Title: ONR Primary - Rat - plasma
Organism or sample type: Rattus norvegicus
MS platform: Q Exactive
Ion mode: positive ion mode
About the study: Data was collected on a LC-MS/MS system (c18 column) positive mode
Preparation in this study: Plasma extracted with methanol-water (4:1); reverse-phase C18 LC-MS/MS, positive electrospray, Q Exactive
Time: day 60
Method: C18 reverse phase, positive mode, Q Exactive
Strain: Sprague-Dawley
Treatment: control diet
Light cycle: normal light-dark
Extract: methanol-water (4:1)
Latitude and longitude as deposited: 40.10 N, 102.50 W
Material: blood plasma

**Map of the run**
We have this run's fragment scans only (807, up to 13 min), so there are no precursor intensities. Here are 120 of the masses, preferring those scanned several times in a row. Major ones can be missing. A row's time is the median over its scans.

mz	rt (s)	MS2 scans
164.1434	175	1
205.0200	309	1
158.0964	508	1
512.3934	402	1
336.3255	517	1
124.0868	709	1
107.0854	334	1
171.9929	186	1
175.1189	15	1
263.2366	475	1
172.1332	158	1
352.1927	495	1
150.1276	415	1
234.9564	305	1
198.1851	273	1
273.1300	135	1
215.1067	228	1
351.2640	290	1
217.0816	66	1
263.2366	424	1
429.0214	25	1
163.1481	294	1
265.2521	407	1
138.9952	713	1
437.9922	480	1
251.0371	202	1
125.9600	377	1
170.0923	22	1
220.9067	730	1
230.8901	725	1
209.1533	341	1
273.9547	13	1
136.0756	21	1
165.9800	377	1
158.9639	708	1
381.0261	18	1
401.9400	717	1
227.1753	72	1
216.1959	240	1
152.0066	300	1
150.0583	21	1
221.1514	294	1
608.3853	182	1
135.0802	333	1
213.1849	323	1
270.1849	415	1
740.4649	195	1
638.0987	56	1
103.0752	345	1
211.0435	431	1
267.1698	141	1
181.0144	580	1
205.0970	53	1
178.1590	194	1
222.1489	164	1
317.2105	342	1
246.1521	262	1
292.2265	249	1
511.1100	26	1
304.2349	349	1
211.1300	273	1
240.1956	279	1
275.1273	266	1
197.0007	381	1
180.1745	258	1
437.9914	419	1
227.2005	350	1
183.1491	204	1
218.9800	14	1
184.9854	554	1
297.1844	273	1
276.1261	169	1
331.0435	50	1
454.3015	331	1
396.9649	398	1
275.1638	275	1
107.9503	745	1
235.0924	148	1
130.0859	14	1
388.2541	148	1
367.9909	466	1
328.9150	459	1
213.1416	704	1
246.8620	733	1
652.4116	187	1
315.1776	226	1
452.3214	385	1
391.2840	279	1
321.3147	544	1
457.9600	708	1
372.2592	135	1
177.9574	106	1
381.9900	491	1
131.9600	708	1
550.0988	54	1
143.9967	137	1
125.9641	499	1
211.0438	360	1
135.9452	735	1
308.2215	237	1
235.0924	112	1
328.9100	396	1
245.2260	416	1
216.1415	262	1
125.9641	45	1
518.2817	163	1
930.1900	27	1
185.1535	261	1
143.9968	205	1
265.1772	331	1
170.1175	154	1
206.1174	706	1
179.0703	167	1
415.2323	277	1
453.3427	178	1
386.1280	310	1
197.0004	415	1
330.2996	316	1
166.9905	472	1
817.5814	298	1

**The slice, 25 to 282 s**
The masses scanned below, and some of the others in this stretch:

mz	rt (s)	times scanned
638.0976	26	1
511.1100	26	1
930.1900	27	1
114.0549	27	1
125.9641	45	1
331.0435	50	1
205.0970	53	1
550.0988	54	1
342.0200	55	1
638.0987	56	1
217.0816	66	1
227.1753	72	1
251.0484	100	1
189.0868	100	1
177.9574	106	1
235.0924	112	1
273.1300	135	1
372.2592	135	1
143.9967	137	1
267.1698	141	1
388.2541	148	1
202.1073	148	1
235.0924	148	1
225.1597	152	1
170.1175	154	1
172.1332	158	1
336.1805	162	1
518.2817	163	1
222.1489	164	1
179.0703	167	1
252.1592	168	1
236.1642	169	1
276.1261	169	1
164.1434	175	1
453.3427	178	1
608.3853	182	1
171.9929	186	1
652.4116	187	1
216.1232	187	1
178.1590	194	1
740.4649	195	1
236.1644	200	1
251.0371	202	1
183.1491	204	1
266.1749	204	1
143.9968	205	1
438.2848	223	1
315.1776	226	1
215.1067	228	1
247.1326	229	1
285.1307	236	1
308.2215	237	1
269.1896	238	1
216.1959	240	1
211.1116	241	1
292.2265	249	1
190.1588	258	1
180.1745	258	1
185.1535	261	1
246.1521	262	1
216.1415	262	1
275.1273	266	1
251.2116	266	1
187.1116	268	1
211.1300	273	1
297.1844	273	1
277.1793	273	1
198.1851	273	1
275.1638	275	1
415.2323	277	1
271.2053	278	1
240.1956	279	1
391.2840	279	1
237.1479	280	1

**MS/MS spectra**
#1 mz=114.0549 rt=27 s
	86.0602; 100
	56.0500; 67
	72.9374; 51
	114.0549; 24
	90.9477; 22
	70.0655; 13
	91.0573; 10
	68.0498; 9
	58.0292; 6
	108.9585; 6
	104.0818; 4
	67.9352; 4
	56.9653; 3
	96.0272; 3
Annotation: Ion formula C5H8NO2+; adduct and structure open. Estimated probability 1.00.
Fragment ions:
  56.0500 = C3H6N+ (C2H2O2 lost)
  58.0292 = C2H4NO+ (C3H4O lost)
  68.0498 = C4H6N+ (CH2O2 lost)
  70.0655 = C4H8N+ (CO2 lost)
  86.0602 = C4H8NO+ (CO lost)
  114.0549 = precursor

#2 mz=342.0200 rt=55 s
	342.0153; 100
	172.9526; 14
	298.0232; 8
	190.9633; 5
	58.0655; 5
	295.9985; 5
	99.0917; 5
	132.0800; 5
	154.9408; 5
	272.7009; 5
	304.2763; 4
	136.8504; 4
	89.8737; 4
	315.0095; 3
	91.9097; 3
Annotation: Losses from the precursor: HCN to 315.0095. No formula scored well. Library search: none.

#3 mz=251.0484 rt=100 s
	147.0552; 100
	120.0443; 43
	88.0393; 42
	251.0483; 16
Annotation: C11H11N2O3S+; most likely C11H10N2O3S as [M+H]+. No structure assigned. Estimated probability 0.81.
Fragment ions:
  88.0393 = C3H6NO2+ (C8H5NOS lost)
  120.0443 = C7H6NO+ (C4H5NO2S lost)
  147.0552 = C8H7N2O+ (C3H4O2S lost)
  251.0483 = precursor
Ranked candidates for C11H10N2O3S [M+H]+:
  O=C(O)C1CSC(c2nc3ccccc3o2)N1 (in silico) 5%
  O=C(O)C1CSC2(N1)C(=O)Nc1ccccc12 3%
  O=C(O)C1CSC2Nc3ccccc3C(=O)N21 (in silico) 3%
  none of these 89%

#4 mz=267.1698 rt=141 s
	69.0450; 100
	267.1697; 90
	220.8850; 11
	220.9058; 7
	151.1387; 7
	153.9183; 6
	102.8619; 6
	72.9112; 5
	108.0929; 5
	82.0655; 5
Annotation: C14H23N2O3+; most likely C14H22N2O3 as [M+H]+. No structure assigned. Estimated probability 0.84.
Fragment ions:
  69.0450 = C3H5N2+ (C11H18O3 lost)
  82.0655 = C5H8N+ (C9H15NO3 lost)
  267.1697 = precursor

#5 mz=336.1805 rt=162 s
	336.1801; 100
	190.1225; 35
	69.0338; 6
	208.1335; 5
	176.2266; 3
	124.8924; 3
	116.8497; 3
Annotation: Ion formula C18H26NO5+; adduct and structure open. Estimated probability 0.98.
Fragment ions:
  69.0338 = C4H5O+
  190.1225 = C12H16NO+ (C6H10O4 lost)
  208.1335 = C12H18NO2+ (C6H8O3 lost)
  336.1801 = precursor

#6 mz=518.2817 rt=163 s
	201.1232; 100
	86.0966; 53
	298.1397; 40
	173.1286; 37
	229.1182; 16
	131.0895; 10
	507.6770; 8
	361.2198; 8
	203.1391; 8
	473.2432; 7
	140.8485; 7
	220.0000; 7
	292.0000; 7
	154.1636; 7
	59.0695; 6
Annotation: C22H40N5O9+; most likely C22H39N5O9 as [M+H]+. No structure assigned. Estimated probability 0.96.
Fragment ions:
  86.0966 = C5H12N+
  173.1286 = C8H17N2O2+
  201.1232 = C9H17N2O3+
  203.1391 = C9H19N2O3+
  229.1182 = C10H17N2O4+
  298.1397 = C13H20N3O5+

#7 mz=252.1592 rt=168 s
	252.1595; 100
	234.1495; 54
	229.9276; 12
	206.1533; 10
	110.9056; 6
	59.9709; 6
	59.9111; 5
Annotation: Ion formula C14H22NO3+; adduct and structure open. Estimated probability 0.96.
Fragment ions:
  206.1533 = C13H20NO+ (CH2O2 lost)
  234.1495 = C14H20NO2+ (H2O lost)
  252.1595 = precursor
Ranked candidates for C14H21NO3 [M+H]+:
  (2,3-dimethoxyphenyl)-piperidin-4-ylmethanol, COc1cccc(C(O)C2CCNCC2)c1OC 13%
  none of these 87%

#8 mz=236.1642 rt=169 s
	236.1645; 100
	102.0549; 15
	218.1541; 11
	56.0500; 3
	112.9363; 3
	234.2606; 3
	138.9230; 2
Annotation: Ion formula C14H22NO2+; adduct and structure open. Estimated probability 0.97.
Fragment ions:
  56.0500 = C3H6N+ (C11H16O2 lost)
  102.0549 = C4H8NO2+ (C10H14 lost)
  218.1541 = C14H20NO+ (H2O lost)
  236.1645 = precursor
Ranked candidates for C14H21NO2 [M+H]+:
  N,O-Didesmethyltramadol, CNCC1CCCCC1(O)c1cccc(O)c1 16%
  none of these 84%

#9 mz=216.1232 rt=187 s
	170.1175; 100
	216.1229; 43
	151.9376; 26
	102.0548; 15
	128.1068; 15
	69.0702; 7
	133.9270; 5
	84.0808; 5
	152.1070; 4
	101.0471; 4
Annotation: Best ion formula, uncertain: C10H18NO4+. Estimated probability 0.73. Likely class: Carboxylic acids and derivatives.
Fragment ions:
  69.0702 = C5H9+ (C5H9NO4 lost)
  84.0808 = C5H10N+ (C5H8O4 lost)
  102.0548 = C4H8NO2+ (C6H10O2 lost)
  128.1068 = C7H14NO+ (C3H4O3 lost)
  152.1070 = C9H14NO+ (CH2O2 + H2O lost)
  170.1175 = C9H16NO2+ (CH2O2 lost)
  216.1229 = precursor

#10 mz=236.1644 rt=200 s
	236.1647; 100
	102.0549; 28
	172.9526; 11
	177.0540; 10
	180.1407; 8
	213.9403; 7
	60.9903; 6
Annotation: C14H22NO2+; most likely C14H21NO2 as [M+H]+. No structure assigned.

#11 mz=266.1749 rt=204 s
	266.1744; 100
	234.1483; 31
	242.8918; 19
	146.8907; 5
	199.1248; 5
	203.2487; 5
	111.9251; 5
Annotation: Best ion formula, uncertain: C15H24NO3+.

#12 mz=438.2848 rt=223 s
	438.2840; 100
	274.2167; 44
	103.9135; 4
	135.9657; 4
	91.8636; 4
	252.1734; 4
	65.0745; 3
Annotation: Candidate ion formulas, none certain: C24H40NO6+, score 0.11. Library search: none.

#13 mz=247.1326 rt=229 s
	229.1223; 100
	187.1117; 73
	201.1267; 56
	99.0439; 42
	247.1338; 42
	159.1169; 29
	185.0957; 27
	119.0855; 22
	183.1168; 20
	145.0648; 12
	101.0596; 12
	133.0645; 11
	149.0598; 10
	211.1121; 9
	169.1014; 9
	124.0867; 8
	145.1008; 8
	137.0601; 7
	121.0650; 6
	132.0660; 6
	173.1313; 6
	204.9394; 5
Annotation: Ion formula C15H19O3+; adduct and structure open. Estimated probability 1.00.
Fragment ions:
  99.0439 = C5H7O2+ (C10H12O lost)
  101.0596 = C5H9O2+ (C10H10O lost)
  119.0855 = C9H11+ (C6H8O3 lost)
  121.0650 = C8H9O+ (C7H10O2 lost)
  133.0645 = C9H9O+ (C6H10O2 lost)
  137.0601 = C8H9O2+ (C7H10O lost)
  145.0648 = C10H9O+ (C5H10O2 lost)
  145.1008 = C11H13+ (C4H6O3 lost)
  149.0598 = C9H9O2+ (C6H10O lost)
  159.1169 = C12H15+ (C3H4O3 lost)
  169.1014 = C13H13+ (C2H6O3 lost)
  183.1168 = C14H15+ (CH2O2 + H2O lost)
  185.0957 = C13H13O+ (C2H6O2 lost)
  187.1117 = C13H15O+ (C2H4O2 lost)
  201.1267 = C14H17O+ (CH2O2 lost)
  211.1121 = C15H15O+ (2 H2O lost)
  229.1223 = C15H17O2+ (H2O lost)
  247.1338 = precursor

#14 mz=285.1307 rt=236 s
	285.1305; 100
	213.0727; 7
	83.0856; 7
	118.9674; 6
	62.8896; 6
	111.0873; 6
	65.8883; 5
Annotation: Best ion formula, uncertain: C12H22NaO6+.

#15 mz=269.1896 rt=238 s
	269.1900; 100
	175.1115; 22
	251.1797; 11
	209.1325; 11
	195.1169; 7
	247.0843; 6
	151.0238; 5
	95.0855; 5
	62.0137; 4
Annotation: Ion formula C19H25O+; adduct and structure open. Estimated probability 0.99.
Fragment ions:
  95.0855 = C7H11+ (C12H14O lost)
  175.1115 = C12H15O+ (C7H10 lost)
  195.1169 = C15H15+ (C4H10O lost)
  209.1325 = C16H17+ (C3H8O lost)
  251.1797 = C19H23+ (H2O lost)
  269.1900 = precursor

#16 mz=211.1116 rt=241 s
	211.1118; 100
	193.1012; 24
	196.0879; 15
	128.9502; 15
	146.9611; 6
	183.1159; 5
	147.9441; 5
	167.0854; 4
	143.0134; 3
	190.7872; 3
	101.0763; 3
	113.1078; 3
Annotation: Ion formula C15H15O+; adduct and structure open. Estimated probability 0.99.
Fragment ions:
  167.0854 = C13H11+ (C2H4O lost)
  183.1159 = C14H15+ (CO lost)
  193.1012 = C15H13+ (H2O lost)
  196.0879 = C14H12O+•
  211.1118 = precursor

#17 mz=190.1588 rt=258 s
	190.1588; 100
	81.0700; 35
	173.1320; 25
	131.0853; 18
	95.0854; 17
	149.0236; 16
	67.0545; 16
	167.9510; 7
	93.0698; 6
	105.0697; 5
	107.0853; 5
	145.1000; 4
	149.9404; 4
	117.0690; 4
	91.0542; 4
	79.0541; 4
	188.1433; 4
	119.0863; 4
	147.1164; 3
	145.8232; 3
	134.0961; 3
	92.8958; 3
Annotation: Ion formula C13H20N+; adduct and structure open. Estimated probability 0.99.
Fragment ions:
  67.0545 = C5H7+ (C8H13N lost)
  79.0541 = C6H7+ (C7H13N lost)
  81.0700 = C6H9+ (C7H11N lost)
  91.0542 = C7H7+ (C6H13N lost)
  93.0698 = C7H9+ (C6H11N lost)
  95.0854 = C7H11+ (C6H9N lost)
  105.0697 = C8H9+ (C5H11N lost)
  107.0853 = C8H11+ (C5H9N lost)
  117.0690 = C9H9+ (C4H11N lost)
  119.0863 = C9H11+ (C4H9N lost)
  131.0853 = C10H11+ (C3H9N lost)
  134.0961 = C9H12N+ (C4H8 lost)
  147.1164 = C11H15+ (C2H5N lost)
  173.1320 = C13H17+ (NH3 lost)
  190.1588 = precursor

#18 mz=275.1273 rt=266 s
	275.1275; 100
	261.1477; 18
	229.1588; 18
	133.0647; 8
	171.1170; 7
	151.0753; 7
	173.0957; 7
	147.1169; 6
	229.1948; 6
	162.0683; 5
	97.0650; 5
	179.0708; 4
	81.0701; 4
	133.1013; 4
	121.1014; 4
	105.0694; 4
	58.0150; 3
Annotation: Best ion formula, uncertain: C16H19O4+. Estimated probability 0.56.
Fragment ions:
  81.0701 = C6H9+ (C10H10O4 lost)
  97.0650 = C6H9O+ (C10H10O3 lost)
  105.0694 = C8H9+ (C8H10O4 lost)
  121.1014 = C9H13+ (C7H6O4 lost)
  133.0647 = C9H9O+ (C7H10O3 lost)
  133.1013 = C10H13+ (C6H6O4 lost)
  147.1169 = C11H15+ (C5H4O4 lost)
  151.0753 = C9H11O2+ (C7H8O2 lost)
  162.0683 = C10H10O2+•
  171.1170 = C13H15+ (C3H4O4 lost)
  173.0957 = C12H13O+ (C4H6O3 lost)
  179.0708 = C10H11O3+ (C6H8O lost)
  275.1275 = precursor

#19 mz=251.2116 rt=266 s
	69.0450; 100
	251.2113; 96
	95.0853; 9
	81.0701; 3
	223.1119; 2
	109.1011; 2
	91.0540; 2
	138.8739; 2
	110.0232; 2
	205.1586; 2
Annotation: C15H27N2O+; most likely C15H26N2O as [M+H]+. No structure assigned. Estimated probability 0.98.
Fragment ions:
  69.0450 = C3H5N2+ (C12H22O lost)
  95.0853 = C7H11+ (C8H16N2O lost)
  251.2113 = precursor
Ranked candidates for C15H26N2O [M+H]+:
  2-imidazol-1-ylcyclododecan-1-ol, OC1CCCCCCCCCCC1n1ccnc1 46%
  2-pyrazol-1-ylcyclododecan-1-ol, OC1CCCCCCCCCCC1n1cccn1 10%
  1-imidazol-1-yldodecan-1-one, CCCCCCCCCCCC(=O)n1ccnc1 3%
  none of these 41%

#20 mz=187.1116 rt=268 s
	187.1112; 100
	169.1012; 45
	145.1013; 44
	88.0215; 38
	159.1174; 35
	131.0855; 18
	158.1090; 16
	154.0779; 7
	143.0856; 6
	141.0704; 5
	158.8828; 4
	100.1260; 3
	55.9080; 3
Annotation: Ion formula C13H15O+; adduct and structure open. Estimated probability 0.99.
Fragment ions:
  131.0855 = C10H11+ (C3H4O lost)
  141.0704 = C11H9+ (C2H6O lost)
  143.0856 = C11H11+ (C2H4O lost)
  145.1013 = C11H13+ (C2H2O lost)
  154.0779 = C12H10+•
  158.1090 = C12H14+•
  159.1174 = C12H15+ (CO lost)
  169.1012 = C13H13+ (H2O lost)
  187.1112 = precursor

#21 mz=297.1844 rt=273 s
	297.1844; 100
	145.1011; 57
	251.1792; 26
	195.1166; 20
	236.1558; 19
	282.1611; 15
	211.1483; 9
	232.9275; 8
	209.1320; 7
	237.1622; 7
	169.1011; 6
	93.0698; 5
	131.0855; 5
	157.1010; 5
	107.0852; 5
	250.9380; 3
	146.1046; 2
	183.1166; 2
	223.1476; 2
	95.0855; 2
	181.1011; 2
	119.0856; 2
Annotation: Ion formula C20H25O2+; adduct and structure open. Estimated probability 1.00. Likely class: Prenol lipids.
Fragment ions:
  93.0698 = C7H9+
  107.0852 = C8H11+ (C12H14O2 lost)
  131.0855 = C10H11+ (C10H14O2 lost)
  145.1011 = C11H13+ (C9H12O2 lost)
  157.1010 = C12H13+ (C8H12O2 lost)
  169.1011 = C13H13+ (C7H12O2 lost)
  195.1166 = C15H15+ (C5H10O2 lost)
  209.1320 = C16H17+ (C4H8O2 lost)
  211.1483 = C16H19+ (C4H6O2 lost)
  236.1558 = C18H20+•
  251.1792 = C19H23+ (CH2O2 lost)
  282.1611 = C19H22O2+•
  297.1844 = precursor

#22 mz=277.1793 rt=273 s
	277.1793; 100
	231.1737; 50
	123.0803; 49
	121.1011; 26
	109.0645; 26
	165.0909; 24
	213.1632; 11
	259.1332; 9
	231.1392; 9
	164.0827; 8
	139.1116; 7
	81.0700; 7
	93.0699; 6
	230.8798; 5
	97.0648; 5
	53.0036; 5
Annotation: Ion formula C17H25O3+; adduct and structure open. Estimated probability 0.97.
Fragment ions:
  81.0700 = C6H9+ (C11H16O3 lost)
  93.0699 = C7H9+ (C10H16O3 lost)
  97.0648 = C6H9O+ (C11H16O2 lost)
  109.0645 = C7H9O+ (C10H16O2 lost)
  121.1011 = C9H13+ (C8H12O3 lost)
  123.0803 = C8H11O+ (C9H14O2 lost)
  139.1116 = C9H15O+ (C8H10O2 lost)
  164.0827 = C10H12O2+•
  165.0909 = C10H13O2+ (C7H12O lost)
  213.1632 = C16H21+ (CH2O2 + H2O lost)
  231.1737 = C16H23O+ (CH2O2 lost)
  277.1793 = precursor

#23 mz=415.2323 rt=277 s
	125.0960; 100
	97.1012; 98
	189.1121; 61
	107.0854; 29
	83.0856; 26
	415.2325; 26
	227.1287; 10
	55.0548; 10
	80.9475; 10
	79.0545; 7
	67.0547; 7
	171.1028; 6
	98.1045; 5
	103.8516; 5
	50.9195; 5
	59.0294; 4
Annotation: Ion formula C21H35O8+; adduct and structure open. A better scan would help confirm this. Estimated probability 0.92.
Fragment ions:
  55.0548 = C4H7+
  67.0547 = C5H7+
  79.0545 = C6H7+
  83.0856 = C6H11+
  97.1012 = C7H13+
  107.0854 = C8H11+
  125.0960 = C8H13O+
  189.1121 = C9H17O4+
  227.1287 = C12H19O4+ (C9H16O4 lost)
  415.2325 = precursor

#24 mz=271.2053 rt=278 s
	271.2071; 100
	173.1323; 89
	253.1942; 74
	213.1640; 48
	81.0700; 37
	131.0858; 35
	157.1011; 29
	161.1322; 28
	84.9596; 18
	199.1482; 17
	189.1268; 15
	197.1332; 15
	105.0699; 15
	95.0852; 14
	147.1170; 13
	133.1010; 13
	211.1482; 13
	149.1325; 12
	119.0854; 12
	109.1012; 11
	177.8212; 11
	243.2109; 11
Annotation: Ion formula C19H27O+; adduct and structure open. Estimated probability 1.00.
Fragment ions:
  81.0700 = C6H9+ (C13H18O lost)
  95.0852 = C7H11+ (C12H16O lost)
  105.0699 = C8H9+ (C11H18O lost)
  109.1012 = C8H13+ (C11H14O lost)
  119.0854 = C9H11+ (C10H16O lost)
  131.0858 = C10H11+ (C9H16O lost)
  133.1010 = C10H13+ (C9H14O lost)
  147.1170 = C11H15+ (C8H12O lost)
  149.1325 = C11H17+ (C8H10O lost)
  157.1011 = C12H13+ (C7H14O lost)
  161.1322 = C12H17+ (C7H10O lost)
  173.1323 = C13H17+ (C6H10O lost)
  189.1268 = C13H17O+ (C6H10 lost)
  197.1332 = C15H17+ (C4H10O lost)
  199.1482 = C15H19+ (C4H8O lost)
  211.1482 = C16H19+ (C3H8O lost)
  213.1640 = C16H21+ (C3H6O lost)
  243.2109 = C18H27+ (CO lost)
  253.1942 = C19H25+ (H2O lost)
  271.2071 = precursor

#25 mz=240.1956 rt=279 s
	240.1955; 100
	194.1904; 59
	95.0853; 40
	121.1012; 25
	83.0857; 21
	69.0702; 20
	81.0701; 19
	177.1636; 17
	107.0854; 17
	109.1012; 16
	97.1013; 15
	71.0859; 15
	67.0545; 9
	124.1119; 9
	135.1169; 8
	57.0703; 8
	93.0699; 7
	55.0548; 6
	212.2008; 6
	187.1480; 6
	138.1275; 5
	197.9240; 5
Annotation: Ion formula C14H26NO2+; adduct and structure open. Estimated probability 1.00.
Fragment ions:
  55.0548 = C4H7+ (C10H19NO2 lost)
  57.0703 = C4H9+ (C10H17NO2 lost)
  67.0545 = C5H7+ (C9H19NO2 lost)
  69.0702 = C5H9+ (C9H17NO2 lost)
  71.0859 = C5H11+ (C9H15NO2 lost)
  81.0701 = C6H9+ (C8H17NO2 lost)
  83.0857 = C6H11+ (C8H15NO2 lost)
  93.0699 = C7H9+ (C7H17NO2 lost)
  95.0853 = C7H11+ (C7H15NO2 lost)
  97.1013 = C7H13+ (C7H13NO2 lost)
  107.0854 = C8H11+ (C6H15NO2 lost)
  109.1012 = C8H13+ (C6H13NO2 lost)
  121.1012 = C9H13+ (C5H13NO2 lost)
  124.1119 = C8H14N+ (C6H12O2 lost)
  135.1169 = C10H15+ (C4H11NO2 lost)
  138.1275 = C9H16N+ (C5H10O2 lost)
  177.1636 = C13H21+ (CH5NO2 lost)
  187.1480 = C14H19+ (2 H2O + NH3 lost)
  194.1904 = C13H24N+ (CH2O2 lost)
  212.2008 = C13H26NO+ (CO lost)
  240.1955 = precursor
Ranked candidates:
  14-amino-14-oxotetradecanoic acid, NC(=O)CCCCCCCCCCCCC(=O)O as [M+H-H2O]+ (in silico) 11%
  azacyclopentadecane-2,15-dione, O=C1CCCCCCCCCCCCC(=O)N1 as [M+H]+ 9%
  13-cyanotridecanoic acid, N#CCCCCCCCCCCCCC(=O)O as [M+H]+ 5%
  none of these 75%

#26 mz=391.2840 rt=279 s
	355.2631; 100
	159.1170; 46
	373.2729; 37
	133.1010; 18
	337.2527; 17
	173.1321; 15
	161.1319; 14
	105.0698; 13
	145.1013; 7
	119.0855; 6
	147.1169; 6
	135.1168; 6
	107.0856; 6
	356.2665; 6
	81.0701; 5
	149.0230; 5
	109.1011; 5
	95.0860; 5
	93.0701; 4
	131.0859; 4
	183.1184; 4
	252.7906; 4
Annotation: Ion formula C24H39O4+; adduct and structure open. Estimated probability 1.00. Likely class: Steroids and steroid derivatives.
Fragment ions:
  81.0701 = C6H9+
  93.0701 = C7H9+
  95.0860 = C7H11+
  105.0698 = C8H9+
  107.0856 = C8H11+
  109.1011 = C8H13+
  119.0855 = C9H11+
  131.0859 = C10H11+
  133.1010 = C10H13+
  135.1168 = C10H15+
  145.1013 = C11H13+
  147.1169 = C11H15+
  149.0230 = C8H5O3+
  159.1170 = C12H15+
  161.1319 = C12H17+
  173.1321 = C13H17+
  337.2527 = C24H33O+ (3 H2O lost)
  355.2631 = C24H35O2+ (2 H2O lost)
  373.2729 = C24H37O3+ (H2O lost)

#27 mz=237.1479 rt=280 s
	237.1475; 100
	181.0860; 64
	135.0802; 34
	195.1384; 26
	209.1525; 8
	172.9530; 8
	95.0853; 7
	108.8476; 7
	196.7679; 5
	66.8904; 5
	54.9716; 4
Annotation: Ion formula C14H21O3+; adduct and structure open. Estimated probability 1.00.
Fragment ions:
  95.0853 = C7H11+ (C7H10O3 lost)
  135.0802 = C9H11O+ (C5H10O2 lost)
  181.0860 = C10H13O3+ (C4H8 lost)
  195.1384 = C12H19O2+ (C2H2O lost)
  237.1475 = precursor

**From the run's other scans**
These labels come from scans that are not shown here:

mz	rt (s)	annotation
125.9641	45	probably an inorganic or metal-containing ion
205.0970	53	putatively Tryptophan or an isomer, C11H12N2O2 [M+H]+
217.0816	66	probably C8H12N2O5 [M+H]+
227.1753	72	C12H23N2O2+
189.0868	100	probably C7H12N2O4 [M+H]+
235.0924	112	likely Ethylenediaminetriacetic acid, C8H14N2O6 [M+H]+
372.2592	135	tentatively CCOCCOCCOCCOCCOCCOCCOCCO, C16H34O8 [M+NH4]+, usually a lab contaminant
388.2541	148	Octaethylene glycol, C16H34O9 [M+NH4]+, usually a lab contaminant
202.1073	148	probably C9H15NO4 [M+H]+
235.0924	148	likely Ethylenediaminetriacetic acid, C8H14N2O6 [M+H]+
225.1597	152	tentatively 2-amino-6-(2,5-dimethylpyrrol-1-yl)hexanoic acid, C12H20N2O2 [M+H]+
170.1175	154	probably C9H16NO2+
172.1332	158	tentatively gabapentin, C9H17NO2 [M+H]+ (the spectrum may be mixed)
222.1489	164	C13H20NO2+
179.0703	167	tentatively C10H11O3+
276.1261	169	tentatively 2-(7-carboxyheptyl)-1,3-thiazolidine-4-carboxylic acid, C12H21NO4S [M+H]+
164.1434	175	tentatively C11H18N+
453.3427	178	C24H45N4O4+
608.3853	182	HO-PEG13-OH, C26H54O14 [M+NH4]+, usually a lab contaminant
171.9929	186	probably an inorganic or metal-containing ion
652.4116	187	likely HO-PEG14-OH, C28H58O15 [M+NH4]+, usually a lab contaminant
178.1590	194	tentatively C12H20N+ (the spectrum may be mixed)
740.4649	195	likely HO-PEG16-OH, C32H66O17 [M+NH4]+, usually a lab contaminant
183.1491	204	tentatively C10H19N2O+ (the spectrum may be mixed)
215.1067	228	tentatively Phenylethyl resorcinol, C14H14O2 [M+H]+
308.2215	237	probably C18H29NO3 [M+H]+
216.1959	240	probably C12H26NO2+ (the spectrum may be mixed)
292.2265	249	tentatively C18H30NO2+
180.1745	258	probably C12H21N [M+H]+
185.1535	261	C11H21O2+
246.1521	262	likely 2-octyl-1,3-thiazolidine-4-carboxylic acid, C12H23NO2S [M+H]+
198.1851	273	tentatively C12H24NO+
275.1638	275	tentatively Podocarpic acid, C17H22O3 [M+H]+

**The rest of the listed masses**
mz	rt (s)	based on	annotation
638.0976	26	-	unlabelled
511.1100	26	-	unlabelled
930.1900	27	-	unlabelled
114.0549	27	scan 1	C5H8NO2+
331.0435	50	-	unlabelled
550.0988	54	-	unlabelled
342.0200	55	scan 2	unlabelled
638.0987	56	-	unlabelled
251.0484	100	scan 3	probably C11H10N2O3S [M+H]+
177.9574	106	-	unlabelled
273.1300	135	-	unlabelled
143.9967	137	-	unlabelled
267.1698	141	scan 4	probably C14H22N2O3 [M+H]+
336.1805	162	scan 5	C18H26NO5+
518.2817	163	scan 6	probably C22H39N5O9 [M+H]+
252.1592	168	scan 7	C14H22NO3+
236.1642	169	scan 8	C14H22NO2+
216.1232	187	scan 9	tentatively C10H18NO4+
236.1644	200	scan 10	probably C14H21NO2 [M+H]+
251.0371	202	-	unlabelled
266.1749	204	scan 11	tentatively C15H24NO3+
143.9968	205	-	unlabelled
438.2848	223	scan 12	unlabelled
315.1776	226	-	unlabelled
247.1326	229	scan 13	C15H19O3+
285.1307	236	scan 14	tentatively C12H22NaO6+
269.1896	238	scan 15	C19H25O+
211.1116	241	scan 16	C15H15O+
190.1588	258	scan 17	C13H20N+
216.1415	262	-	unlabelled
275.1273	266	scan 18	tentatively C16H19O4+
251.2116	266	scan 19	probably C15H26N2O [M+H]+
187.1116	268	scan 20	C13H15O+
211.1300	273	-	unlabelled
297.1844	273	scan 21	C20H25O2+
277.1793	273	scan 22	C17H25O3+
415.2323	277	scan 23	probably C21H35O8+
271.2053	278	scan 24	C19H27O+
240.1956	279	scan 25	C14H26NO2+
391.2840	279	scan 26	C24H39O4+
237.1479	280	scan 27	C14H21O3+